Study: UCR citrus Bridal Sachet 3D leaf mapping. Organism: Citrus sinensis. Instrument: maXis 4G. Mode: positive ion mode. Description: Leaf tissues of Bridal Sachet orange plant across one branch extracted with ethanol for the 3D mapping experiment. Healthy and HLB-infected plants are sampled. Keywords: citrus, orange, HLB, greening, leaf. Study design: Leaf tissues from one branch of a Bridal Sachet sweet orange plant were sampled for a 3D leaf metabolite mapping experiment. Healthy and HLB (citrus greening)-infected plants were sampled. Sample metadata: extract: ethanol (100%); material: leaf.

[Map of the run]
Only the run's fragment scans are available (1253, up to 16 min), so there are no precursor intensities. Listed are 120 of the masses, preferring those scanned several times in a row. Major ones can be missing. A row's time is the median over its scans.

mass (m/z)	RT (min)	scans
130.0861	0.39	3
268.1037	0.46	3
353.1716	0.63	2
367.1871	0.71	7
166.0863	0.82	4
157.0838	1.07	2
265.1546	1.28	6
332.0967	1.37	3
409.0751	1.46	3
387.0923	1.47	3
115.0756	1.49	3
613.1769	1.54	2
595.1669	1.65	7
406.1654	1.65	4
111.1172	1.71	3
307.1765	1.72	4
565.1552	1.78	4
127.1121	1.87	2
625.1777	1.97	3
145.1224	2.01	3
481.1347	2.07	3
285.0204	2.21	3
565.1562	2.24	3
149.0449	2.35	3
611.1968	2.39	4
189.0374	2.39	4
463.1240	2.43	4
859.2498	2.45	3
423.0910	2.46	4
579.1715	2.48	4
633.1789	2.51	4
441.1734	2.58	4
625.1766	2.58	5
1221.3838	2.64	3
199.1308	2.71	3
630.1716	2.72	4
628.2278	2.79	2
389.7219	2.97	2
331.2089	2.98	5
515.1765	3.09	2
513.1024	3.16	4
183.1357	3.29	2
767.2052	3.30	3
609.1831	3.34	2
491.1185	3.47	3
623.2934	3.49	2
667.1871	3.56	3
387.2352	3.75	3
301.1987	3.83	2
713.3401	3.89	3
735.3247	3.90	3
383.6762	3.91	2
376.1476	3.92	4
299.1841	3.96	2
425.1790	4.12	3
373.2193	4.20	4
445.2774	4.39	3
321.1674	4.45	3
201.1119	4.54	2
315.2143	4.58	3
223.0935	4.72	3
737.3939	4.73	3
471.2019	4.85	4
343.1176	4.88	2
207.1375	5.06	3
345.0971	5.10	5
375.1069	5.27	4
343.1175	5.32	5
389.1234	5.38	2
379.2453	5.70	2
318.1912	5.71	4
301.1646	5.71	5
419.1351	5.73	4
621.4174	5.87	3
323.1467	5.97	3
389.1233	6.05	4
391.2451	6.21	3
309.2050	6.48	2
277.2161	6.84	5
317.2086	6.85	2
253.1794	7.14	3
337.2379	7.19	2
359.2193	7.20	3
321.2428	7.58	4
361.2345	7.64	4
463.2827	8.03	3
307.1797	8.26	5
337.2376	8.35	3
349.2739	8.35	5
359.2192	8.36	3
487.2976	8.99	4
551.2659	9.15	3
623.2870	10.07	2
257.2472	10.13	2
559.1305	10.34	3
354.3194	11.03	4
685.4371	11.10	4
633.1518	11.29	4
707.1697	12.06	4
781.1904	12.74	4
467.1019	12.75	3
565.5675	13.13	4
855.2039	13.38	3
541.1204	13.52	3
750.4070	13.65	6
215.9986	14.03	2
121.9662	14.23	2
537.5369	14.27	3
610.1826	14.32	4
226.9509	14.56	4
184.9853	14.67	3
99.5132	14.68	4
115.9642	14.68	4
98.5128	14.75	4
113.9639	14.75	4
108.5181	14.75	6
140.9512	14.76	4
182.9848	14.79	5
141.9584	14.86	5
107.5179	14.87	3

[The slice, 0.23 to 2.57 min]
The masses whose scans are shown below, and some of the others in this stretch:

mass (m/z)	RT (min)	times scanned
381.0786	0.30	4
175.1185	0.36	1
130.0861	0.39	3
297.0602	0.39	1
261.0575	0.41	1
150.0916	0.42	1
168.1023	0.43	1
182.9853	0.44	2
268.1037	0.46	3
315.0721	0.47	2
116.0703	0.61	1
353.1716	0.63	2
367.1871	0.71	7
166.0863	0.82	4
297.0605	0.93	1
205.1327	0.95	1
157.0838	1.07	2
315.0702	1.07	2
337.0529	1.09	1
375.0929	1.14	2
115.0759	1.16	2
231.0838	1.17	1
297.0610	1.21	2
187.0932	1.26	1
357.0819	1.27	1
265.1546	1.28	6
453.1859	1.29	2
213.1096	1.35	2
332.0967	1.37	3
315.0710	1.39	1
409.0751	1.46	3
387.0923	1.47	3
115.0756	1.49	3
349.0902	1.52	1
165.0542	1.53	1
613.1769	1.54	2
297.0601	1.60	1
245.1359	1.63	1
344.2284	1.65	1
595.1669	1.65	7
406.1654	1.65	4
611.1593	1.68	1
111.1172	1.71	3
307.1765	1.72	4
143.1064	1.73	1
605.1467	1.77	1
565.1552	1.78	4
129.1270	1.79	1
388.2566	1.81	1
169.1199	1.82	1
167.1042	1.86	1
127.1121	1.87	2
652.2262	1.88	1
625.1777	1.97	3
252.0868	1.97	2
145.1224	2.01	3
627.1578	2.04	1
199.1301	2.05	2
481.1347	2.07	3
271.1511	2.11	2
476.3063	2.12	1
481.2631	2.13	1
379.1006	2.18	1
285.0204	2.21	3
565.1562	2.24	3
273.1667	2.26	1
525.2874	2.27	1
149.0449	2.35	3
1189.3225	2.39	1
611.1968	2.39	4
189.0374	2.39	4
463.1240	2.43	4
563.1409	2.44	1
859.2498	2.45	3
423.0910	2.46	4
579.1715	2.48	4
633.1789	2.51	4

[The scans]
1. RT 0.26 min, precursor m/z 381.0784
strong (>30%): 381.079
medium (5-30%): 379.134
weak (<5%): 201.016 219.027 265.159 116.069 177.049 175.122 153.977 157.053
Tentative composition C12H22KO11+. Another ion of the same compound would help confirm this.

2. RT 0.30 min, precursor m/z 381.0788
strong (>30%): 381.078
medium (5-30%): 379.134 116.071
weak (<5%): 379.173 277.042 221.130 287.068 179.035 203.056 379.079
Tentative composition C12H22KO11+. Another ion of the same compound would help confirm this.

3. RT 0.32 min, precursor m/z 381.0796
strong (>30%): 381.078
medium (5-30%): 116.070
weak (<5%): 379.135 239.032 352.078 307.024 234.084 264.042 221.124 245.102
Tentative composition C12H22KO11+. Another ion of the same compound would help confirm this.

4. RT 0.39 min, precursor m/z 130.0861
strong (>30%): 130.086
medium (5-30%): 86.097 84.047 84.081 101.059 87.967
C6H12NO2+; most likely C6H11NO2 as [M+H]+. No structure assigned. (p = 0.90).
Ranked candidates for C6H11NO2 [M+H]+:
- cyclopropyl(ethyl)carbamic acid, CCN(C(=O)O)C1CC1 (5%)
- 3,7-dioxa-9-azabicyclo[3.3.1]nonane, C1OCC2COCC1N2 (5%)
- something else (90%)
Fragment ions:
- 84.081 = C5H10N+ (CH2O2 lost)
- 86.097 = C5H12N+ (CO2 lost)
- 101.059 = C5H9O2+ (CH3N lost)
- 130.086 = C6H12NO2+ precursor

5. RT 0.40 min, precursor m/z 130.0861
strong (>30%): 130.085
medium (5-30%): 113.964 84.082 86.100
C6H12NO2+; most likely C6H11NO2 as [M+H]+. No structure assigned.

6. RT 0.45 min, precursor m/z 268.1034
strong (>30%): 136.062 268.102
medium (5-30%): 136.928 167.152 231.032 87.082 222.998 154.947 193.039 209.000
[M+H]+ of C10H13N5O4; a weak lead is Adenosine, Nc1ncnc2c1ncn2C1OC(CO)C(O)C1O or something close to it. (p = 0.52). Class: Purine nucleosides. This scan alone may not settle the call.
Ranked candidates for C10H13N5O4 [M+H]+:
- Adenosine, Nc1ncnc2c1ncn2C1OC(CO)C(O)C1O (34%)
- 2-(6-aminopurin-9-yl)-5-methoxyoxolane-3,4-diol, COC1OC(n2cnc3c(N)ncnc32)C(O)C1O (10%)
- something else (56%)
Fragment ions:
- 87.082 = C5H11O+
- 136.062 = C5H6N5+
- 268.102 = C10H14N5O4+ precursor

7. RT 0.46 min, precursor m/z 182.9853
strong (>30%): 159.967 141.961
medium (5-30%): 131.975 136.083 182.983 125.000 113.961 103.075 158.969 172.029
Reads as inorganic or metal-containing ion. This scan alone may not settle the call. (p = 0.78)

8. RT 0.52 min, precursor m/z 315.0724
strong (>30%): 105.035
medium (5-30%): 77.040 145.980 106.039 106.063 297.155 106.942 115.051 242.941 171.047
Tentative composition C13H15O9+. Another ion of the same compound would help confirm this. Some main peaks are unassigned, so the spectrum may be mixed.

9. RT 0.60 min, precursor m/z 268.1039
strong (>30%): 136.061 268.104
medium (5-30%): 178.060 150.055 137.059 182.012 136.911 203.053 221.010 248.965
Tentative composition C10H14N5O4+. (p = 0.71).
Ranked candidates for C10H13N5O4 [M+H]+:
- 2-(6-aminopurin-9-yl)-5-methoxyoxolane-3,4-diol, COC1OC(n2cnc3c(N)ncnc32)C(O)C1O (14%)
- 2-(hydroxymethyl)-5-(2-imino-1H-purin-9-yl)oxolane-3,4-diol, N=c1nc2c(c[nH]1)ncn2C1OC(CO)C(O)C1O (4%)
- Adenosine, Nc1ncnc2c1ncn2C1OC(CO)C(O)C1O (3%)
- something else (79%)
Fragment ions:
- 136.061 = C5H6N5+
- 150.055 = C8H8NO2+
- 178.060 = C8H8N3O2+ (C2H6N2O2 lost)
- 268.104 = C10H14N5O4+ precursor

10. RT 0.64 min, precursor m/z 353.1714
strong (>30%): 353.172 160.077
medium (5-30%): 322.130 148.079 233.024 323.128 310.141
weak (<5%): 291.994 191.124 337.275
Tentative composition C17H25N2O6+. This scan alone may not settle the call.

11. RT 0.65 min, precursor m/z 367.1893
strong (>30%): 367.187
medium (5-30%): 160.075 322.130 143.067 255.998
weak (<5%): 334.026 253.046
C18H27N2O6+; most likely C18H26N2O6 as [M+H]+. No structure assigned. This scan alone may not settle the call. (p = 0.83).
Ranked candidates for C18H26N2O6 [M+H]+:
- CN(C)CCc1c[nH]c2ccc(OC3OC(CO)C(O)C(O)C3O)cc12 (43%)
- CN(C)CCc1c[nH]c2cc(OC3OC(CO)C(O)C(O)C3O)ccc12 (15%)
- something else (42%)
Fragment ions:
- 160.075 = C10H10NO+
- 253.046 = C10H9N2O6+
- 322.130 = C16H20NO6+ (C2H7N lost)
- 367.187 = C18H27N2O6+ precursor

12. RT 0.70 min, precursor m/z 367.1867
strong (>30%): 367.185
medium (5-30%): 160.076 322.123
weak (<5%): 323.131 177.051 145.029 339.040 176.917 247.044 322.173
Composition C18H27N2O6+; not identified further. This scan alone may not settle the call.

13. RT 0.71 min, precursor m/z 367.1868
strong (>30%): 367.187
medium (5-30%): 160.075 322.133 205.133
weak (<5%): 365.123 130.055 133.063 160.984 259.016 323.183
C18H27N2O6+; most likely C18H26N2O6 as [M+H]+. No structure assigned. This scan alone may not settle the call. (p = 0.93).
Ranked candidates for C18H26N2O6 [M+H]+:
- CN(C)CCc1c[nH]c2ccc(OC3OC(CO)C(O)C(O)C3O)cc12 (48%)
- CN(C)CCc1c[nH]c2cc(OC3OC(CO)C(O)C(O)C3O)ccc12 (17%)
- something else (35%)
Fragment ions:
- 133.063 = C9H9O+
- 160.075 = C10H10NO+
- 205.133 = C12H17N2O+
- 367.187 = C18H27N2O6+ precursor

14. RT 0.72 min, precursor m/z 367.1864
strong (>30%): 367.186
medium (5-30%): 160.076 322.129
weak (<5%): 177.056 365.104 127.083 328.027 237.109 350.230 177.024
C18H27N2O6+; most likely C18H26N2O6 as [M+H]+. No structure assigned. This scan alone may not settle the call. (p = 0.93).
Ranked candidates for C18H26N2O6 [M+H]+:
- CN(C)CCc1c[nH]c2ccc(OC3OC(CO)C(O)C(O)C3O)cc12 (48%)
- CN(C)CCc1c[nH]c2cc(OC3OC(CO)C(O)C(O)C3O)ccc12 (17%)
- something else (35%)
Fragment ions:
- 160.076 = C10H10NO+
- 237.109 = C8H17N2O6+
- 322.129 = C16H20NO6+ (C2H7N lost)
- 367.186 = C18H27N2O6+ precursor

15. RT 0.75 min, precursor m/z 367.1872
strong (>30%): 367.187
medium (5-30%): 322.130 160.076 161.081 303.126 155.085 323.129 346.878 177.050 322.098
C18H27N2O6+; most likely C18H26N2O6 as [M+H]+. No structure assigned. This scan alone may not settle the call. (p = 0.93).
Ranked candidates for C18H26N2O6 [M+H]+:
- CN(C)CCc1c[nH]c2ccc(OC3OC(CO)C(O)C(O)C3O)cc12 (48%)
- CN(C)CCc1c[nH]c2cc(OC3OC(CO)C(O)C(O)C3O)ccc12 (17%)
- something else (35%)
Fragment ions:
- 155.085 = C12H11+
- 160.076 = C10H10NO+
- 161.081 = C7H13O4+
- 177.050 = C5H9N2O5+
- 322.130 = C16H20NO6+ (C2H7N lost)
- 367.187 = C18H27N2O6+ precursor

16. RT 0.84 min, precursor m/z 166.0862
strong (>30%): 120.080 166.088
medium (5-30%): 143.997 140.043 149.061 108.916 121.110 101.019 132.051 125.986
Precursor loses CH2O2 to 120.080. Tentative formulas, best first: C9H12NO2+ 0.35. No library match.

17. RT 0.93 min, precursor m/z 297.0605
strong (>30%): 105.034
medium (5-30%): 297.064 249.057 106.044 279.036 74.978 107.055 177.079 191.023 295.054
C13H13O8+; most likely C13H12O8 as [M+H]+. No structure assigned. This scan alone may not settle the call. (p = 0.72).
Ranked candidates for C13H12O8 [M+H]+:
- 2-(2-benzoyloxy-2-oxoethyl)-2-hydroxybutanedioic acid, O=C(O)CC(O)(CC(=O)OC(=O)c1ccccc1)C(=O)O (8%)
- 2-benzoyloxypropane-1,2,3-tricarboxylic acid, O=C(O)CC(CC(=O)O)(OC(=O)c1ccccc1)C(=O)O (5%)
- something else (87%)
Fragment ions:
- 105.034 = C7H5O+

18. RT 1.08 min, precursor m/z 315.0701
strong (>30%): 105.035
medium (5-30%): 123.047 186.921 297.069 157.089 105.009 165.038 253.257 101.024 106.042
Composition C13H15O9+; not identified further. Another ion of the same compound would help confirm this. Some main peaks are unassigned, so the spectrum may be mixed.

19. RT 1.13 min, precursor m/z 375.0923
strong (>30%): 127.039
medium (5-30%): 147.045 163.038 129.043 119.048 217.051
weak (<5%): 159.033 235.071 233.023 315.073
C15H19O11+; most likely C15H18O11 as [M+H]+. No structure assigned. This scan alone may not settle the call. (p = 0.92).
Ranked candidates for C15H18O11 [M+H]+:
- Cc1occc(=O)c1OC1OC(COC(=O)CC(=O)O)C(O)C(O)C1O (in silico) (18%)
- something else (82%)
Fragment ions:
- 119.048 = C8H7O+
- 127.039 = C6H7O3+
- 147.045 = C9H7O2+
- 163.038 = C9H7O3+

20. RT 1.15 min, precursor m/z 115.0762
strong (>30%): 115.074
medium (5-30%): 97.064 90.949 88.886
Tentative composition C6H11O2+.

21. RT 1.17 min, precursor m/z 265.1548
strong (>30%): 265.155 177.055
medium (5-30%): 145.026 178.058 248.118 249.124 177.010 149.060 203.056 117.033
Likely Feruloylputrescine, COc1cc(C=CC(=O)NCCCCN)ccc1O (C14H20N2O3, [M+H]+). This scan alone may not settle the call. (p = 0.76).
Ranked candidates for C14H20N2O3 [M+H]+:
- Feruloylputrescine, COc1cc(C=CC(=O)NCCCCN)ccc1O (76%)
- COc1ccc(C=CC(=O)NCCCCN)cc1O (9%)
- something else (15%)
Fragment ions:
- 117.033 = C8H5O+
- 149.060 = C9H9O2+ (piece *C=Cc1ccc(O)c(OC)c1)
- 177.055 = C10H9O3+ feruloyl acylium
- 249.124 = C13H17N2O3+ (CH4 lost)
- 265.155 = C14H21N2O3+ precursor

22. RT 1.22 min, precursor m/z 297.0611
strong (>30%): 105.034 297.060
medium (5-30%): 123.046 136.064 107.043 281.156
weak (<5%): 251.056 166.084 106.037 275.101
C13H13O8+; most likely C13H12O8 as [M+H]+. No structure assigned. This scan alone may not settle the call. (p = 0.72).
Ranked candidates for C13H12O8 [M+H]+:
- 2-(2-benzoyloxy-2-oxoethyl)-2-hydroxybutanedioic acid, O=C(O)CC(O)(CC(=O)OC(=O)c1ccccc1)C(=O)O (8%)
- 2-benzoyloxypropane-1,2,3-tricarboxylic acid, O=C(O)CC(CC(=O)O)(OC(=O)c1ccccc1)C(=O)O (5%)
- something else (87%)
Fragment ions:
- 105.034 = C7H5O+
- 251.056 = C12H11O6+ (CH2O2 lost)
- 297.060 = C13H13O8+ precursor

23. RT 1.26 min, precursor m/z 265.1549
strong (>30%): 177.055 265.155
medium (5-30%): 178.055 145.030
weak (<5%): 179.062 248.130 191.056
Likely Feruloylputrescine, COc1cc(C=CC(=O)NCCCCN)ccc1O (C14H20N2O3, [M+H]+). (p = 0.74). Class: Cinnamic acids and derivatives. This scan alone may not settle the call.
Ranked candidates for C14H20N2O3 [M+H]+:
- Feruloylputrescine, COc1cc(C=CC(=O)NCCCCN)ccc1O (74%)
- something else (26%)
Fragment ions:
- 177.055 = C10H9O3+ feruloyl acylium
- 265.155 = C14H21N2O3+ precursor

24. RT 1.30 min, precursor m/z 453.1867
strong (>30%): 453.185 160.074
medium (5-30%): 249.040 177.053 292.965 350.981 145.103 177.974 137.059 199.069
Composition C21H29N2O9+; not identified further. This scan alone may not settle the call.

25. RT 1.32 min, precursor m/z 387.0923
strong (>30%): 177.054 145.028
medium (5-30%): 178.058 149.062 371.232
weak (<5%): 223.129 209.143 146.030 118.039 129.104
C16H19O11+; most likely C16H18O11 as [M+H]+. No structure assigned. This scan alone may not settle the call. (p = 0.92).
Ranked candidates for C16H18O11 [M+H]+:
- O-Feruloylgalactaric acid, COc1cc(C=CC(=O)OC(C(=O)O)C(O)C(O)C(O)C(=O)O)ccc1O (26%)
- something else (74%)
Fragment ions:
- 145.028 = C9H5O2+
- 177.054 = C10H9O3+

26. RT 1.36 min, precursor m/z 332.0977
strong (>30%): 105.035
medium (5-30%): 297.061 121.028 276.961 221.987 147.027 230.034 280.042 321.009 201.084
C13H18NO9+; most likely C13H14O9 as [M+NH4]+. No structure assigned. This scan alone may not settle the call. (p = 0.93).
Ranked candidates for C13H14O9 [M+NH4]+:
- 2-benzoyloxy-3,4,5-trihydroxyhexanedioic acid, O=C(OC(C(=O)O)C(O)C(O)C(O)C(=O)O)c1ccccc1 (45%)
- O=C(OC(C(O)C(=O)O)C(O)C(O)C(=O)O)c1ccccc1 (in silico) (4%)
- something else (51%)
Fragment ions:
- 105.035 = C7H5O+
- 121.028 = C7H5O2+
- 147.027 = C5H7O5+
- 221.987 = C5H4NO9+
- 280.042 = C12H10NO7+
- 297.061 = C13H13O8+ (H2O + NH3 lost)

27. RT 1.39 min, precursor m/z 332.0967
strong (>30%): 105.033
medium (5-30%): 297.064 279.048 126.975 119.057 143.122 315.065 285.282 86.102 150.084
C13H18NO9+; most likely C13H14O9 as [M+NH4]+. No structure assigned. This scan alone may not settle the call. (p = 0.93).
Ranked candidates for C13H14O9 [M+NH4]+:
- 2-benzoyloxy-3,4,5-trihydroxyhexanedioic acid, O=C(OC(C(=O)O)C(O)C(O)C(O)C(=O)O)c1ccccc1 (45%)
- O=C(OC(C(O)C(=O)O)C(O)C(O)C(=O)O)c1ccccc1 (in silico) (4%)
- something else (51%)
Fragment ions:
- 105.033 = C7H5O+
- 279.048 = C13H11O7+ (2 H2O + NH3 lost)

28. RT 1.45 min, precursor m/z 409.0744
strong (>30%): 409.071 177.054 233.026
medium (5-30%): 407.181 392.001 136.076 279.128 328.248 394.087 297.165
Comes out with scan 25, and together they fit one molecule, C16H18O11, as [M+H]+ there and [M+Na]+ here. That would make the ion C16H18NaO11+.

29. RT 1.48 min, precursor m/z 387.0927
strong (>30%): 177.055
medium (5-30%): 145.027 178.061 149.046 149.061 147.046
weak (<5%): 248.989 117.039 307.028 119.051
C16H19O11+; most likely C16H18O11 as [M+H]+. No structure assigned. This scan alone may not settle the call. (p = 0.92).
Ranked candidates for C16H18O11 [M+H]+:
- O-Feruloylgalactaric acid, COc1cc(C=CC(=O)OC(C(=O)O)C(O)C(O)C(O)C(=O)O)ccc1O (26%)
- something else (74%)
Fragment ions:
- 145.027 = C9H5O2+
- 177.055 = C10H9O3+

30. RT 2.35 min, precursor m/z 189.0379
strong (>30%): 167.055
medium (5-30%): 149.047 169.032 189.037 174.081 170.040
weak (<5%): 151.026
Reads as siloxane background ion. (p = 0.95)

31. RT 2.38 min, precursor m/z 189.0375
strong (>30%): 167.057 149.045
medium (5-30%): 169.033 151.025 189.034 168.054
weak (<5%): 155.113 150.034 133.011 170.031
Reads as siloxane background ion. (p = 0.95)

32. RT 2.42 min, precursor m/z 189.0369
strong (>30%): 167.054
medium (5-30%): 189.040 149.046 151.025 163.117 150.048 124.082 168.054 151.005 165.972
Reads as siloxane background ion. (p = 0.95)

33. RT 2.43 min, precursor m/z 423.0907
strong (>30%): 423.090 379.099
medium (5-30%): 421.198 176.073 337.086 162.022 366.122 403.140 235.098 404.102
Tentative composition C17H20NaO11+. This scan alone may not settle the call.

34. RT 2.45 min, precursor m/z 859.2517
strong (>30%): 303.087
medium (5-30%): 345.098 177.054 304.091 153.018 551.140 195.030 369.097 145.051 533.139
C37H47O23+; most likely C37H46O23 as [M+H]+. No structure assigned. (p = 0.81).
Fragment ions:
- 153.018 = C7H5O4+
- 177.054 = C10H9O3+
- 195.030 = C9H7O5+
- 303.087 = C16H15O6+
- 345.098 = C18H17O7+
- 369.097 = C20H17O7+

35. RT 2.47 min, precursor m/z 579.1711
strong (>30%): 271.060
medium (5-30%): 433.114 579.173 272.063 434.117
[M+H]+ of C27H30O14; a weak lead is Isorhoifolin, CC1OC(OCC2OC(Oc3cc(O)c4c(=O)cc(-c5ccc(O)cc5)oc4c3)C(O)C(O)C2O)C(O)C(O)C1O or something close to it. (p = 0.68).
Fragment ions:
- 271.060 = C15H11O5+
- 433.114 = C21H21O10+
- 579.173 = C27H31O14+ precursor

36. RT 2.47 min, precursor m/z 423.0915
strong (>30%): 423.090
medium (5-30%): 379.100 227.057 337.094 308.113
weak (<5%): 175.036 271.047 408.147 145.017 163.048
Tentative composition C17H20NaO11+. This scan alone may not settle the call.

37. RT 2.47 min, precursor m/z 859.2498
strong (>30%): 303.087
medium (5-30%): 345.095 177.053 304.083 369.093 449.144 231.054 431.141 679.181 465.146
Tentative composition C37H47O23+. (p = 0.56).
Fragment ions:
- 177.053 = C10H9O3+
- 303.087 = C16H15O6+
- 345.095 = C18H17O7+
- 369.093 = C20H17O7+
- 679.181 = C31H35O17+

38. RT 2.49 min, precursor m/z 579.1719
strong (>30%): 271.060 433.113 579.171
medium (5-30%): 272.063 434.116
[M+H]+ of C27H30O14; a weak lead is Isorhoifolin, CC1OC(OCC2OC(Oc3cc(O)c4c(=O)cc(-c5ccc(O)cc5)oc4c3)C(O)C(O)C2O)C(O)C(O)C1O or something close to it. (p = 0.68).
Fragment ions:
- 271.060 = C15H11O5+
- 433.113 = C21H21O10+
- 579.171 = C27H31O14+ precursor

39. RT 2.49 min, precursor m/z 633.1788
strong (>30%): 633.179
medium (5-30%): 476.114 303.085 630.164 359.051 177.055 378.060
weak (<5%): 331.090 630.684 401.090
Tentative composition C28H34NaO15+. This scan alone may not settle the call. (p = 0.83).
Fragment ions:
- 177.055 = C10H9O3+
- 331.090 = C19H16NaO4+
- 633.179 = C28H34NaO15+ precursor

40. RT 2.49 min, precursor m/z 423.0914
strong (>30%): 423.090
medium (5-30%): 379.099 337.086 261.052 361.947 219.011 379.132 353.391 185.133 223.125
Tentative composition C17H20NaO11+. This scan alone may not settle the call. (p = 0.80).
Fragment ions:
- 337.086 = C14H18NaO8+ (C3H2O3 lost)
- 379.099 = C16H20NaO9+ (CO2 lost)
- 423.090 = C17H20NaO11+ precursor

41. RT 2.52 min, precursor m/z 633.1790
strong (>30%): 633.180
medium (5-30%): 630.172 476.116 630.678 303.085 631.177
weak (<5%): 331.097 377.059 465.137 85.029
Composition C28H34NaO15+; not identified further. (p = 1.00).
Fragment ions:
- 85.029 = C4H5O2+
- 377.059 = C19H14NaO7+
- 633.180 = C28H34NaO15+ precursor

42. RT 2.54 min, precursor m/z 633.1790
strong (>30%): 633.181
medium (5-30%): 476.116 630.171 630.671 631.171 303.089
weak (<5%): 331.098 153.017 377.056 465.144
[M+Na]+ of C28H34O15; probably COc1cc(C2CC(=O)c3c(O)cc(OC4OC(CO)C(O)C(O)C4OC4OC(C)C(O)C(O)C4O)cc3O2)ccc1O or a near isomer. (p = 0.79).
Fragment ions:
- 153.017 = C7H5O4+
- 303.089 = C9H19O11+
- 633.181 = C28H34NaO15+ precursor

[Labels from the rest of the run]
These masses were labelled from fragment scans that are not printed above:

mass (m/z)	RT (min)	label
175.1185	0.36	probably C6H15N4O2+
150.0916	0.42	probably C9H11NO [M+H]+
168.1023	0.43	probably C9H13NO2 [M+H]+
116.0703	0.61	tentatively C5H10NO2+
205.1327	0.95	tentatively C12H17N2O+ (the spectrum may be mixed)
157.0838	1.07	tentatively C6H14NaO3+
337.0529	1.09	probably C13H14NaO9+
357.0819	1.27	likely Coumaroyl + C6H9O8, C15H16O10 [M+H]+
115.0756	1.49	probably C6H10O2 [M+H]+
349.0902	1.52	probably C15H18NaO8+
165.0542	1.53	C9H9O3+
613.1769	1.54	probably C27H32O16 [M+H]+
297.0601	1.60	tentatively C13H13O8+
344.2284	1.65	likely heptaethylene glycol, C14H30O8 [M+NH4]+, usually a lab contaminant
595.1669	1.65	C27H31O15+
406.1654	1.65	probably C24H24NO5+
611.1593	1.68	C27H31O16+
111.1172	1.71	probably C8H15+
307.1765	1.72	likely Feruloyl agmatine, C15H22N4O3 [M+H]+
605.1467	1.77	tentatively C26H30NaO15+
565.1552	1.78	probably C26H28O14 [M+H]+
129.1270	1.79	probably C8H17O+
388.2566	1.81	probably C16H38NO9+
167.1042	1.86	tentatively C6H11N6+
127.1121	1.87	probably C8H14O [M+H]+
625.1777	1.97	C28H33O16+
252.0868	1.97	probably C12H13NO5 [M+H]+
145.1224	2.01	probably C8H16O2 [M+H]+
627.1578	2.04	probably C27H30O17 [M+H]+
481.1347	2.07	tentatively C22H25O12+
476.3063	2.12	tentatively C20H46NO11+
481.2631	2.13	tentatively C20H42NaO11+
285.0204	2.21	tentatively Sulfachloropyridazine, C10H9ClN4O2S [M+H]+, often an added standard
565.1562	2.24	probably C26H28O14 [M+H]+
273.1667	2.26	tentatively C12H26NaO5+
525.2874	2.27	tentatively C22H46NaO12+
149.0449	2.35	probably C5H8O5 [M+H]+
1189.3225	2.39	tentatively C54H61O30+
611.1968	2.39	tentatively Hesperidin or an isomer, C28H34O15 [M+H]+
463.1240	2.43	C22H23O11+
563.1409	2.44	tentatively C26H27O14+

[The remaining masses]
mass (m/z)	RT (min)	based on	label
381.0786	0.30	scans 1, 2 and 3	tentatively C12H22KO11+
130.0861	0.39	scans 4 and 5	probably C6H11NO2 [M+H]+
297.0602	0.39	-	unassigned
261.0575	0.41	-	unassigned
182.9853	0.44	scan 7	probably an inorganic or metal-containing ion
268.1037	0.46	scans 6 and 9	tentatively Adenosine or an isomer, C10H13N5O4 [M+H]+
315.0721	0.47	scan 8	tentatively C13H15O9+ (the spectrum may be mixed)
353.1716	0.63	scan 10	tentatively C17H25N2O6+
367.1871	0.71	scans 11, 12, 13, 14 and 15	probably C18H26N2O6 [M+H]+
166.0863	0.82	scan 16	unassigned
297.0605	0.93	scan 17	probably C13H12O8 [M+H]+
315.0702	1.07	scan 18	probably C13H15O9+ (the spectrum may be mixed)
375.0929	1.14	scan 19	probably C15H18O11 [M+H]+
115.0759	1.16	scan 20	tentatively C6H11O2+
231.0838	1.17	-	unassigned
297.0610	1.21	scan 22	probably C13H12O8 [M+H]+
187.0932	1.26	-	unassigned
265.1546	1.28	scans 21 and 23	likely Feruloylputrescine, C14H20N2O3 [M+H]+
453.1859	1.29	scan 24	probably C21H29N2O9+
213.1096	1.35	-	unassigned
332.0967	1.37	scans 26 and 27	probably C13H14O9 [M+NH4]+
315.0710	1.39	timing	probably [M+H]+ of the molecule that gives 332.0967 (C13H14O9)
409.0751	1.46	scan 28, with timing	probably [M+Na]+ of the molecule that gives 387.0923 (C16H18O11)
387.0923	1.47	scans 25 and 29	probably C16H18O11 [M+H]+
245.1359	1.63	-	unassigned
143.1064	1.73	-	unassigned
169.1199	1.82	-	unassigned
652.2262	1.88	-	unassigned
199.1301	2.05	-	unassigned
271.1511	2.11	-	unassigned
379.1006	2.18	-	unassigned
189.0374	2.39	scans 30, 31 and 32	probably a siloxane background ion
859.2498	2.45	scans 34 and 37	probably C37H46O23 [M+H]+
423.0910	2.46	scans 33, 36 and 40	tentatively C17H20NaO11+
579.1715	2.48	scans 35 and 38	tentatively Isorhoifolin or an isomer, C27H30O14 [M+H]+
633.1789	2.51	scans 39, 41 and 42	likely COc1cc(C2CC(=O)c3c(O)cc(OC4OC(CO)C(O)C(O)C4OC4OC(C)C(O)C(O)C4O)cc3O2)ccc1O or an isomer, C28H34O15 [M+Na]+

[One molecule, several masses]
- At 1.37 min, 2 masses probably come from one molecule, C13H14O9: 332.0967 [M+NH4]+ and 315.0710 [M+H]+.
- At 1.47 min, 2 masses probably come from one molecule, C16H18O11: 387.0923 [M+H]+ and 409.0751 [M+Na]+.